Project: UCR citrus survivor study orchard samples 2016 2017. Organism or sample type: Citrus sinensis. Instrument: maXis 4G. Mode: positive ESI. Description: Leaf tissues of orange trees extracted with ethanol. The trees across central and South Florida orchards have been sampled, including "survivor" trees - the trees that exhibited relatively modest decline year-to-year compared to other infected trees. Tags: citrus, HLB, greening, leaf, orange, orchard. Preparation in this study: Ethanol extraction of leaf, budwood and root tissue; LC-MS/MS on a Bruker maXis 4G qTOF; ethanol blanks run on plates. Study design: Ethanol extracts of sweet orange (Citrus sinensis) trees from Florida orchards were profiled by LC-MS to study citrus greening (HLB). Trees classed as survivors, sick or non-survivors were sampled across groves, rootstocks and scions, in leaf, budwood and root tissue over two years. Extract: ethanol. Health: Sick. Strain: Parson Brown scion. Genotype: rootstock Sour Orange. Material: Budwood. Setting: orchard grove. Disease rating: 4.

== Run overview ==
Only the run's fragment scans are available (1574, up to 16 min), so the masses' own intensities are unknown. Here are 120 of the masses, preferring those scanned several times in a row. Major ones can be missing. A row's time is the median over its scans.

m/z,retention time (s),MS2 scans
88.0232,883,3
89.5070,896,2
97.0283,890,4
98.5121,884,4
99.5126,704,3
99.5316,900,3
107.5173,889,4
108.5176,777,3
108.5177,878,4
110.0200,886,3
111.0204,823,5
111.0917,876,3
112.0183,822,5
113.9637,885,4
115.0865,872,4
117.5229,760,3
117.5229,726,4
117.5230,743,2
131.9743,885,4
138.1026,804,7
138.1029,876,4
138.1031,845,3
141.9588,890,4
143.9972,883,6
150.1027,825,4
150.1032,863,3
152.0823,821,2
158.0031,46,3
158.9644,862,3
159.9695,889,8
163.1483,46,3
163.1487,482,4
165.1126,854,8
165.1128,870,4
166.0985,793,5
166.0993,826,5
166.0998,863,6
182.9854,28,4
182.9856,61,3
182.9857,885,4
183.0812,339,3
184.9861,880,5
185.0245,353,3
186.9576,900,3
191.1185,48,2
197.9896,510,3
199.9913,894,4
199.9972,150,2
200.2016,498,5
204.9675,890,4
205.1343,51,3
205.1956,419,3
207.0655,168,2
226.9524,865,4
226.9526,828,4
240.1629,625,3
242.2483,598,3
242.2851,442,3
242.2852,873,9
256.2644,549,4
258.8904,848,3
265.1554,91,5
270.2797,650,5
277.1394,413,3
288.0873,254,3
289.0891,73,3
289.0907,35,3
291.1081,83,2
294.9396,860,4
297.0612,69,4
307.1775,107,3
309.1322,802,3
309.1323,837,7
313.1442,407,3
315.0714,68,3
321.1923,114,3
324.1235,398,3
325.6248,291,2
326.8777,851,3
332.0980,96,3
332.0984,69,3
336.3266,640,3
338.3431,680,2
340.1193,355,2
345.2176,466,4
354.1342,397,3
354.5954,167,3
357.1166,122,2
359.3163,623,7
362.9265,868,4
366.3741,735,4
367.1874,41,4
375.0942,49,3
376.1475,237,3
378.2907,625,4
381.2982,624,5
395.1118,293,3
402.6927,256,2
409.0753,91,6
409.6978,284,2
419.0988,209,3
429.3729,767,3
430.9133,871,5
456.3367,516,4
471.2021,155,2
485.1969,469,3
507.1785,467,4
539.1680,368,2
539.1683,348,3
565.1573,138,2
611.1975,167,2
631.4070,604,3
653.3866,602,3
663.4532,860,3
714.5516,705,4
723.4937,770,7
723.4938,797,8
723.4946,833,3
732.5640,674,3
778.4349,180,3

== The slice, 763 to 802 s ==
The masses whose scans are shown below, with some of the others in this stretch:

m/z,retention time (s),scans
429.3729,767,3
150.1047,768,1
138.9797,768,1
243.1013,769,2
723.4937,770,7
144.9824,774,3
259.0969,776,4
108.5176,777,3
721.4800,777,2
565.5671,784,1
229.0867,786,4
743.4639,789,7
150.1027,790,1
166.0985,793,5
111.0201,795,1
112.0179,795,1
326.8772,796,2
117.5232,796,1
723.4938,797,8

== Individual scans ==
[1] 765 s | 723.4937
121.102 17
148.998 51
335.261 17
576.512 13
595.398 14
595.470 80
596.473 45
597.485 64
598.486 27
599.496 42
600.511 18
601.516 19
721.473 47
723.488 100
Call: Best ion formula, uncertain: C41H72O8P+. This spectrum alone may not be enough to confirm it.

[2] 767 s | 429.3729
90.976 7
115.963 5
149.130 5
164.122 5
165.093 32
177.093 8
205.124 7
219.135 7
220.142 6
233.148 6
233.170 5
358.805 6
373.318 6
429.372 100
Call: Best ion formula, uncertain: C29H49O2+.

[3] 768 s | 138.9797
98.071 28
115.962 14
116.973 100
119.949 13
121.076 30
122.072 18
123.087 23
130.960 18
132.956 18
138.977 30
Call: Likely inorganic or metal-containing ion. A better scan would help confirm this.

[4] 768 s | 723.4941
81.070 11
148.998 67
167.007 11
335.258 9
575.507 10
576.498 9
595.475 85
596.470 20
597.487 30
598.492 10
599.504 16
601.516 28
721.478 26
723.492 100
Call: Best ion formula, uncertain: C39H73NaO8P+. Another ion of the same compound would help confirm this.
Peak formulas, by exact mass: m/z 723.492 C39H73NaO8P+ precursor | m/z 601.516 C37H70NaO4+ loss of C2H3O4P | m/z 599.504 C37H68NaO4+ loss of C2H5O4P | m/z 575.507 C37H67O4+ loss of C2H6NaO4P | m/z 167.007 C2H9NaO5P+ | m/z 148.998 C2H7NaO4P+ | m/z 81.070 C6H9+

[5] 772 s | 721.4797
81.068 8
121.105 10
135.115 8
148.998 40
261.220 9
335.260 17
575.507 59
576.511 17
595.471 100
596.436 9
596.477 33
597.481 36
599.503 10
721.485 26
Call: Likely formula C41H69O8P ([M+H]+, ion C41H70O8P+). Class: Glycerophospholipids.
Peak formulas, by exact mass: m/z 721.485 C41H70O8P+ precursor | m/z 599.503 C39H67O4+ loss of C2H3O4P | m/z 575.507 C37H67O4+ loss of C4H3O4P | m/z 335.260 C21H35O3+ | m/z 261.220 C18H29O+
Chance of each structure for C41H69O8P [M+H]+: CCC=CCC=CCC=CCCCCCCCC(=O)OCC(COP(=O)(O)OCC)OC(=O)CCCCCCCC=CCC=CCC=CCC: 0.20 | CCC=CCC=CCC=CCCCCCCCCCC(=O)OC(COC(=O)CCCCCC=CCC=CCC=CCC)COP(=O)(O)OCC: 0.12 | CCC=CCC=CCC=CCC=CCC=CCCCCCC(=O)OC(COC(=O)CCCCCCCC=CCCCC)COP(=O)(O)OCC: 0.08 | CCC=CCC=CCC=CCC=CCCCCCCC(=O)OC(COC(=O)CCCCCCCC=CCC=CCCC)COP(=O)(O)OCC: 0.08 | CCC=CCC=CCC=CCC=CCCCCC(=O)OC(COC(=O)CCCCCCCC=CCC=CCCCCC)COP(=O)(O)OCC: 0.08 | none of these: 0.44

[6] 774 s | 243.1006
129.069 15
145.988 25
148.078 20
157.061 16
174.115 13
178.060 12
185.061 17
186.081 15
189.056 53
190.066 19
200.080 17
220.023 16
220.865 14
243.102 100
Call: Best ion formula, uncertain: C15H15O3+. A better scan would help confirm this.

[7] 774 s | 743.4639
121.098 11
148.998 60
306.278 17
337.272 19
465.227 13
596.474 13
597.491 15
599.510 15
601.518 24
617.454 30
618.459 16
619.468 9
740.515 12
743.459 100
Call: Best ion formula, uncertain: C41H69NaO8P+. Another ion of the same compound would help confirm this.
Peak formulas, by exact mass: m/z 743.459 C41H69NaO8P+ precursor | m/z 619.468 C39H64NaO4+ loss of C2H5O4P | m/z 601.518 C39H69O4+ loss of C2NaO4P | m/z 597.491 C39H65O4+ loss of C2H4NaO4P | m/z 148.998 C2H7NaO4P+

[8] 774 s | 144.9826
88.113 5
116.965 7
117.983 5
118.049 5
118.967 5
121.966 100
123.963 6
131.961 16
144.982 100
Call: Likely inorganic or metal-containing ion.

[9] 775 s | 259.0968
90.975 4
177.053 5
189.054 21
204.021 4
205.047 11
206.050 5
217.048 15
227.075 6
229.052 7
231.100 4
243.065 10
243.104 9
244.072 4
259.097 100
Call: Composition C15H15O4+; not identified further.

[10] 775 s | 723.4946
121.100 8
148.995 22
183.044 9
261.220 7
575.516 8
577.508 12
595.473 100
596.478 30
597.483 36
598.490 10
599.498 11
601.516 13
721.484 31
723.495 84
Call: Best ion formula, uncertain: C41H72O8P+.
Peak formulas, by exact mass: m/z 723.495 C41H72O8P+ precursor | m/z 601.516 C39H69O4+ loss of C2H3O4P | m/z 261.220 C18H29O+ | m/z 183.044 C12H7O2+
Chance of each structure for C41H71O8P [M+H]+: CCC=CCC=CCC=CCCCCCCCC(=O)OC(COC(=O)CCCCCCCC=CCC=CCCCCC)COP(=O)(O)OCC: 0.14 | CCC=CCC=CCC=CCCCCCC(=O)OC(COC(=O)CCCCCCCCCC=CCC=CCCCCC)COP(=O)(O)OCC: 0.08 | CCC=CCC=CCC=CCC=CCCCCCCCCC(=O)OC(COC(=O)CCCCCCCC=CCCCC)COP(=O)(O)OCC: 0.08 | CCC=CCC=CCC=CCCCCCCCCCC(=O)OC(COC(=O)CCCCCCCC=CCC=CCCC)COP(=O)(O)OCC: 0.08 | CCC=CCC=CCC=CCC=CCCCCCCC(=O)OC(COC(=O)CCCCCCCC=CCCCCCC)COP(=O)(O)OCC: 0.08 | none of these: 0.54

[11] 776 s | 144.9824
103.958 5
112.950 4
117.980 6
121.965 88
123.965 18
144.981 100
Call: Likely inorganic or metal-containing ion.

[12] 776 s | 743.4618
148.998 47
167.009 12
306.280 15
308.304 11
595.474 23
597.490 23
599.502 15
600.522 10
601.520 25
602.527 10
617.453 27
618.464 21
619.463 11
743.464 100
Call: Best ion formula, uncertain: C41H69NaO8P+. Another ion of the same compound would help confirm this.
Peak formulas, by exact mass: m/z 743.464 C41H69NaO8P+ precursor | m/z 601.520 C39H69O4+ loss of C2NaO4P | m/z 597.490 C39H65O4+ loss of C2H4NaO4P

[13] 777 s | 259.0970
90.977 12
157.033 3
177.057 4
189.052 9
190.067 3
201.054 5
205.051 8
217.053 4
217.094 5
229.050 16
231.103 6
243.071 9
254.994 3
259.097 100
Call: Best ion formula, uncertain: C15H15O4+.

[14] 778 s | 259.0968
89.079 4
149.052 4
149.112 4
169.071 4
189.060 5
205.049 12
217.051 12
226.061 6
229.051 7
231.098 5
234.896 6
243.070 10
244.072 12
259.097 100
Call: Composition C15H15O4+; not identified further.

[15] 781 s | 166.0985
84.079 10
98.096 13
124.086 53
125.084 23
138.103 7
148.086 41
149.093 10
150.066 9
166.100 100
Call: Tentative formulas, best first: C8H12N3O+, score 0.64. If right, neutral C8H11N3O, [M+H]+. Under C8H12N3O+: assigned ions: 150.066 C7H8N3O+, 148.086 C8H10N3+, 138.103 C7H12N3+, 124.086 C6H10N3+, 98.096 C6H12N+, 84.079 C5H10N+. Losses from the precursor: CO to 138.103.

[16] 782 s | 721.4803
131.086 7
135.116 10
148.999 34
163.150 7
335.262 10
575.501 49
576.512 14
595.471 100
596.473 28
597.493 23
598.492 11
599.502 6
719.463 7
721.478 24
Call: Likely CCC=CCC=CCC=CCCCCCCCC(=O)OC(COC(=O)CCCCCCCCCCCCCCC)COP(=O)(O)OCC or a close isomer (C39H71O8P, [M+Na]+). Class: Glycerophospholipids.
Peak formulas, by exact mass: m/z 721.478 C39H71NaO8P+ precursor | m/z 599.502 C37H68NaO4+ loss of C2H3O4P | m/z 135.116 C10H15+ | m/z 131.086 C10H11+
Chance of each structure for C39H71O8P [M+Na]+: CCC=CCC=CCC=CCCCCCCCC(=O)OC(COC(=O)CCCCCCCCCCCCCCC)COP(=O)(O)OCC: 0.41 | CCCC=CCC=CCCCCCCCC(=O)OC(COC(=O)CCCCCCCC=CCCCCCCCC)COP(=O)(O)OCC: 0.04 | CCC=CCC=CCC=CCCCCCCCCCC(=O)OC(COC(=O)CCCCCCCCCCCCC)COP(=O)(O)OCC: 0.03 | none of these: 0.52

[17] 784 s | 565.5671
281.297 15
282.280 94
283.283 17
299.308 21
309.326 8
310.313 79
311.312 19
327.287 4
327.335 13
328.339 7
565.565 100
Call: Composition C36H73N2O2+; not identified further. A better scan would help confirm this.

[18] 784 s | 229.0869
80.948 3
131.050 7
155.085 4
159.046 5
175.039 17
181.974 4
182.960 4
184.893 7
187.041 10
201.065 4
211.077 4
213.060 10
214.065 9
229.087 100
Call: Best ion formula, uncertain: C14H13O3+.

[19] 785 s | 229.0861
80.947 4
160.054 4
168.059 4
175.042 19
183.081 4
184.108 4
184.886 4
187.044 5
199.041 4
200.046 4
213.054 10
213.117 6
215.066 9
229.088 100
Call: Best ion formula, uncertain: C14H13O3+.

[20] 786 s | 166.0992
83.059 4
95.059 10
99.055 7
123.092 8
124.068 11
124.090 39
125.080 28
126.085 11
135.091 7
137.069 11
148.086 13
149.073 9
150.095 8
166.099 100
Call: Losses from the precursor: NH3 to 149.073. Fragments with one fitting formula: 123.092 C7H11N2+, 99.055 C4H7N2O+.

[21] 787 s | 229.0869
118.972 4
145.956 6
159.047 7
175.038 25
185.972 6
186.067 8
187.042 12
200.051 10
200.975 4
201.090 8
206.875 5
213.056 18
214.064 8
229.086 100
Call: Best ion formula, uncertain: C14H13O3+.

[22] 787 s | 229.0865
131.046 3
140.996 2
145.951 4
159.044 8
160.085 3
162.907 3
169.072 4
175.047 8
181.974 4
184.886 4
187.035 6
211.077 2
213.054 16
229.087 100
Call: Likely formula C14H12O3 ([M+H]+, ion C14H13O3+).

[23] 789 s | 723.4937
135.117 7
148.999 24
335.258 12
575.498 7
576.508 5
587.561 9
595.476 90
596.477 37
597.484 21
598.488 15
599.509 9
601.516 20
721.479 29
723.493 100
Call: Tentatively CCCCCC=CCC=CCCCCCCCC(=O)OCC(COP(=O)(O)OCC)OC(=O)CCCCCCCCCCCCCCC or a related isomer (C39H73O8P, [M+Na]+). Class: Glycerophospholipids. Another ion of the same compound would help confirm this.
Peak formulas, by exact mass: m/z 723.493 C39H73NaO8P+ precursor | m/z 601.516 C37H70NaO4+ loss of C2H3O4P | m/z 595.476 C34H69NaO4P+ loss of C5H4O4 | m/z 135.117 C10H15+

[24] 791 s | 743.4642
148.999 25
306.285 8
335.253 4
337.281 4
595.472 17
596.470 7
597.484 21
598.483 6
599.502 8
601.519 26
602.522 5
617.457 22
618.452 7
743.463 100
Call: Best ion formula, uncertain: C41H69NaO8P+.
Peak formulas, by exact mass: m/z 743.463 C41H69NaO8P+ precursor | m/z 601.519 C39H69O4+ loss of C2NaO4P | m/z 335.253 C19H36NaO3+
Chance of each structure for C41H69O8P [M+Na]+: CCC=CCC=CCC=CCCCCCCCC(=O)OCC(COP(=O)(O)OCC)OC(=O)CCCCCCCC=CCC=CCC=CCC: 0.15 | CCC=CCC=CCC=CCC=CCCCCC(=O)OC(COC(=O)CCCCCCCC=CCC=CCCCCC)COP(=O)(O)OCC: 0.11 | CCC=CCC=CCC=CCC=CCCCCCCC(=O)OC(COC(=O)CCCCCCCC=CCC=CCCC)COP(=O)(O)OCC: 0.09 | CCC=CCC=CCC=CCC=CCC=CCCCCCC(=O)OC(COC(=O)CCCCCCCC=CCCCC)COP(=O)(O)OCC: 0.07 | CCC=CCC=CCC=CCCCCCCCCCC(=O)OC(COC(=O)CCCCCC=CCC=CCC=CCC)COP(=O)(O)OCC: 0.05 | none of these: 0.53

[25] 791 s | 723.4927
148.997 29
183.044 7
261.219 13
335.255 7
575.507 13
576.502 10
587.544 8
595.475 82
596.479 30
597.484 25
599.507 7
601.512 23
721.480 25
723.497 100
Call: Best ion formula, uncertain: C39H73NaO8P+. Class: Glycerophospholipids. Another ion of the same compound would help confirm this.
Peak formulas, by exact mass: m/z 723.497 C39H73NaO8P+ precursor | m/z 575.507 C37H67O4+ loss of C2H6NaO4P | m/z 183.044 C12H7O2+ | m/z 148.997 C2H7NaO4P+

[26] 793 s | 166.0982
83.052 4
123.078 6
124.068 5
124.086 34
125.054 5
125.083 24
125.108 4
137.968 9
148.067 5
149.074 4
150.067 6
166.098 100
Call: Likely formula C8H11N3O ([M+H]+, ion C8H12N3O+). A better scan would help confirm this.
Peak formulas, by exact mass: m/z 166.098 C8H12N3O+ precursor | m/z 150.067 C7H8N3O+ loss of CH4 | m/z 124.086 C6H10N3+ loss of C2H2O
Chance of each structure for C8H11N3O [M+H]+: N-(2,5-dimethylpyrimidin-4-yl)acetamide, CC(=O)Nc1nc(C)ncc1C (in silico): 0.06 | CC(=O)Nc1cnc(C)nc1C (in silico): 0.05 | 1-(4,6-dimethyl-1,3,5-triazin-2-yl)propan-2-one, CC(=O)Cc1nc(C)nc(C)n1: 0.03 | none of these: 0.86

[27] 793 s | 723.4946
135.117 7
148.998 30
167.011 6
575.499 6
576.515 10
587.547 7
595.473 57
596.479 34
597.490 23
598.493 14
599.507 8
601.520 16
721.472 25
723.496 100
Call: Best ion formula, uncertain: C39H73NaO8P+. Another ion of the same compound would help confirm this.
Peak formulas, by exact mass: m/z 723.496 C39H73NaO8P+ precursor | m/z 601.520 C37H70NaO4+ loss of C2H3O4P | m/z 597.490 C32H70O7P+ loss of C7H3NaO | m/z 148.998 C2H7NaO4P+ | m/z 135.117 C10H15+

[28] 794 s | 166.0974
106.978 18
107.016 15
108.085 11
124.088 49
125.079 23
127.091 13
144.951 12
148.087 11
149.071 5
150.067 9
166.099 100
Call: Best ion formula, uncertain: C8H12N3O+.

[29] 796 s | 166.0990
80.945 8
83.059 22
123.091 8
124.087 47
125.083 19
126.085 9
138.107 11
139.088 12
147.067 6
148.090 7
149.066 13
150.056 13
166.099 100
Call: Best ion formula, uncertain: C8H12N3O+. A better scan would help confirm this.

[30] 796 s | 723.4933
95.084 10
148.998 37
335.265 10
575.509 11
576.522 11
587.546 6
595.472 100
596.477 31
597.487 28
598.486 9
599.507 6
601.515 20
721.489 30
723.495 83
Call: Tentatively 1-palmitoyl-2-linoleoyl-glycero-3-phosphoethanol, CCCCCC=CCC=CCCCCCCCC(=O)OC(COC(=O)CCCCCCCCCCCCCCC)COP(=O)(O)OCC or a related isomer (C39H73O8P, [M+Na]+). A better scan would help confirm this.
Peak formulas, by exact mass: m/z 723.495 C39H73NaO8P+ precursor | m/z 601.515 C37H70NaO4+ loss of C2H3O4P
Chance of each structure for C39H73O8P [M+Na]+: 1-palmitoyl-2-linoleoyl-glycero-3-phosphoethanol, CCCCCC=CCC=CCCCCCCCC(=O)OC(COC(=O)CCCCCCCCCCCCCCC)COP(=O)(O)OCC: 0.08 | CCCCCC=CCC=CCCCCCCCC(=O)OC(COC(=O)C(C)CCCCCCCCCCCCC)COP(=O)(O)OCC: 0.04 | CCCCC=CCC=CCCCCCCCC(=O)OC(COC(=O)CCCCCCCCCCCCCCCC)COP(=O)(O)OCC: 0.04 | CCCC=CCC=CCCCCCCCC(=O)OC(COC(=O)CCCCCCCCCCCCCCCCC)COP(=O)(O)OCC: 0.03 | CCCCCCC=CCC=CCCCCCCCCCC(=O)OC(COC(=O)CCCCCCCCCCCC)COP(=O)(O)OCC: 0.03 | none of these: 0.78

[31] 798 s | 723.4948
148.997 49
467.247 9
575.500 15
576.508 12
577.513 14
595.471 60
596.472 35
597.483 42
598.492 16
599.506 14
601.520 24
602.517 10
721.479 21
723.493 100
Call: Tentatively 1-palmitoyl-2-linoleoyl-glycero-3-phosphoethanol, CCCCCC=CCC=CCCCCCCCC(=O)OC(COC(=O)CCCCCCCCCCCCCCC)COP(=O)(O)OCC or a related isomer (C39H73O8P, [M+Na]+). A better scan would help confirm this.
Peak formulas, by exact mass: m/z 723.493 C39H73NaO8P+ precursor | m/z 601.520 C37H70NaO4+ loss of C2H3O4P | m/z 148.997 C2H7NaO4P+
Chance of each structure for C39H73O8P [M+Na]+: 1-palmitoyl-2-linoleoyl-glycero-3-phosphoethanol, CCCCCC=CCC=CCCCCCCCC(=O)OC(COC(=O)CCCCCCCCCCCCCCC)COP(=O)(O)OCC: 0.11 | CCCCC=CCC=CCCCCCCCC(=O)OC(COC(=O)CCCCCCCCCCCCCCCC)COP(=O)(O)OCC: 0.07 | CCCCCC=CCC=CCCCCCCCC(=O)OC(COC(=O)C(C)CCCCCCCCCCCCC)COP(=O)(O)OCC: 0.07 | CCCC=CCC=CCCCCCCCC(=O)OC(COC(=O)CCCCCCCCCCCCCCCCC)COP(=O)(O)OCC: 0.06 | none of these: 0.69

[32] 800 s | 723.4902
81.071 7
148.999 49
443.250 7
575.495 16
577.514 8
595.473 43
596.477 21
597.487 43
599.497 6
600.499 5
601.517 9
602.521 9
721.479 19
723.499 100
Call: Tentatively 1-palmitoyl-2-linoleoyl-glycero-3-phosphoethanol, CCCCCC=CCC=CCCCCCCCC(=O)OC(COC(=O)CCCCCCCCCCCCCCC)COP(=O)(O)OCC or a related isomer (C39H73O8P, [M+Na]+). A better scan would help confirm this.
Peak formulas, by exact mass: m/z 723.499 C39H73NaO8P+ precursor | m/z 601.517 C37H70NaO4+ loss of C2H3O4P | m/z 443.250 C21H41NaO6P+ | m/z 81.071 C6H9+
Chance of each structure for C39H73O8P [M+Na]+: 1-palmitoyl-2-linoleoyl-glycero-3-phosphoethanol, CCCCCC=CCC=CCCCCCCCC(=O)OC(COC(=O)CCCCCCCCCCCCCCC)COP(=O)(O)OCC: 0.11 | CCCCC=CCC=CCCCCCCCC(=O)OC(COC(=O)CCCCCCCCCCCCCCCC)COP(=O)(O)OCC: 0.07 | CCCCCC=CCC=CCCCCCCCC(=O)OC(COC(=O)C(C)CCCCCCCCCCCCC)COP(=O)(O)OCC: 0.07 | CCCC=CCC=CCCCCCCCC(=O)OC(COC(=O)CCCCCCCCCCCCCCCCC)COP(=O)(O)OCC: 0.06 | none of these: 0.69

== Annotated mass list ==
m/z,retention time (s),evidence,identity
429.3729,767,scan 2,tentatively C29H49O2+
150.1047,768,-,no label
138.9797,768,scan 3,probably an inorganic or metal-containing ion
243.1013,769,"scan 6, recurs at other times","tentatively C15H15O3+ (perhaps background, or a peak's tail)"
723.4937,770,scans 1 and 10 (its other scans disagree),tentatively C41H72O8P+
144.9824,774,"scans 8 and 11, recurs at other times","probably an inorganic or metal-containing ion (perhaps background, or a peak's tail)"
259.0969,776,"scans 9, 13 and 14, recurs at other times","probably C15H15O4+ (perhaps background, or a peak's tail)"
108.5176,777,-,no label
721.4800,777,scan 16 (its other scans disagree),"likely CCC=CCC=CCC=CCCCCCCCC(=O)OC(COC(=O)CCCCCCCCCCCCCCC)COP(=O)(O)OCC or an isomer, C39H71O8P [M+Na]+"
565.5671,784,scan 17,probably C36H73N2O2+
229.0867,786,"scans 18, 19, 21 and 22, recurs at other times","probably C14H12O3 [M+H]+ (perhaps background, or a peak's tail)"
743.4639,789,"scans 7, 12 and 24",tentatively C41H69NaO8P+
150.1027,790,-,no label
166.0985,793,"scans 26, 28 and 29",probably C8H11N3O [M+H]+
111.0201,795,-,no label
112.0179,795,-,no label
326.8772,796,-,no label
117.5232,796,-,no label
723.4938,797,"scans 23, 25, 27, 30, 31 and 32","tentatively CCCCCC=CCC=CCCCCCCCC(=O)OCC(COP(=O)(O)OCC)OC(=O)CCCCCCCCCCCCCCC or an isomer, C39H73O8P [M+Na]+"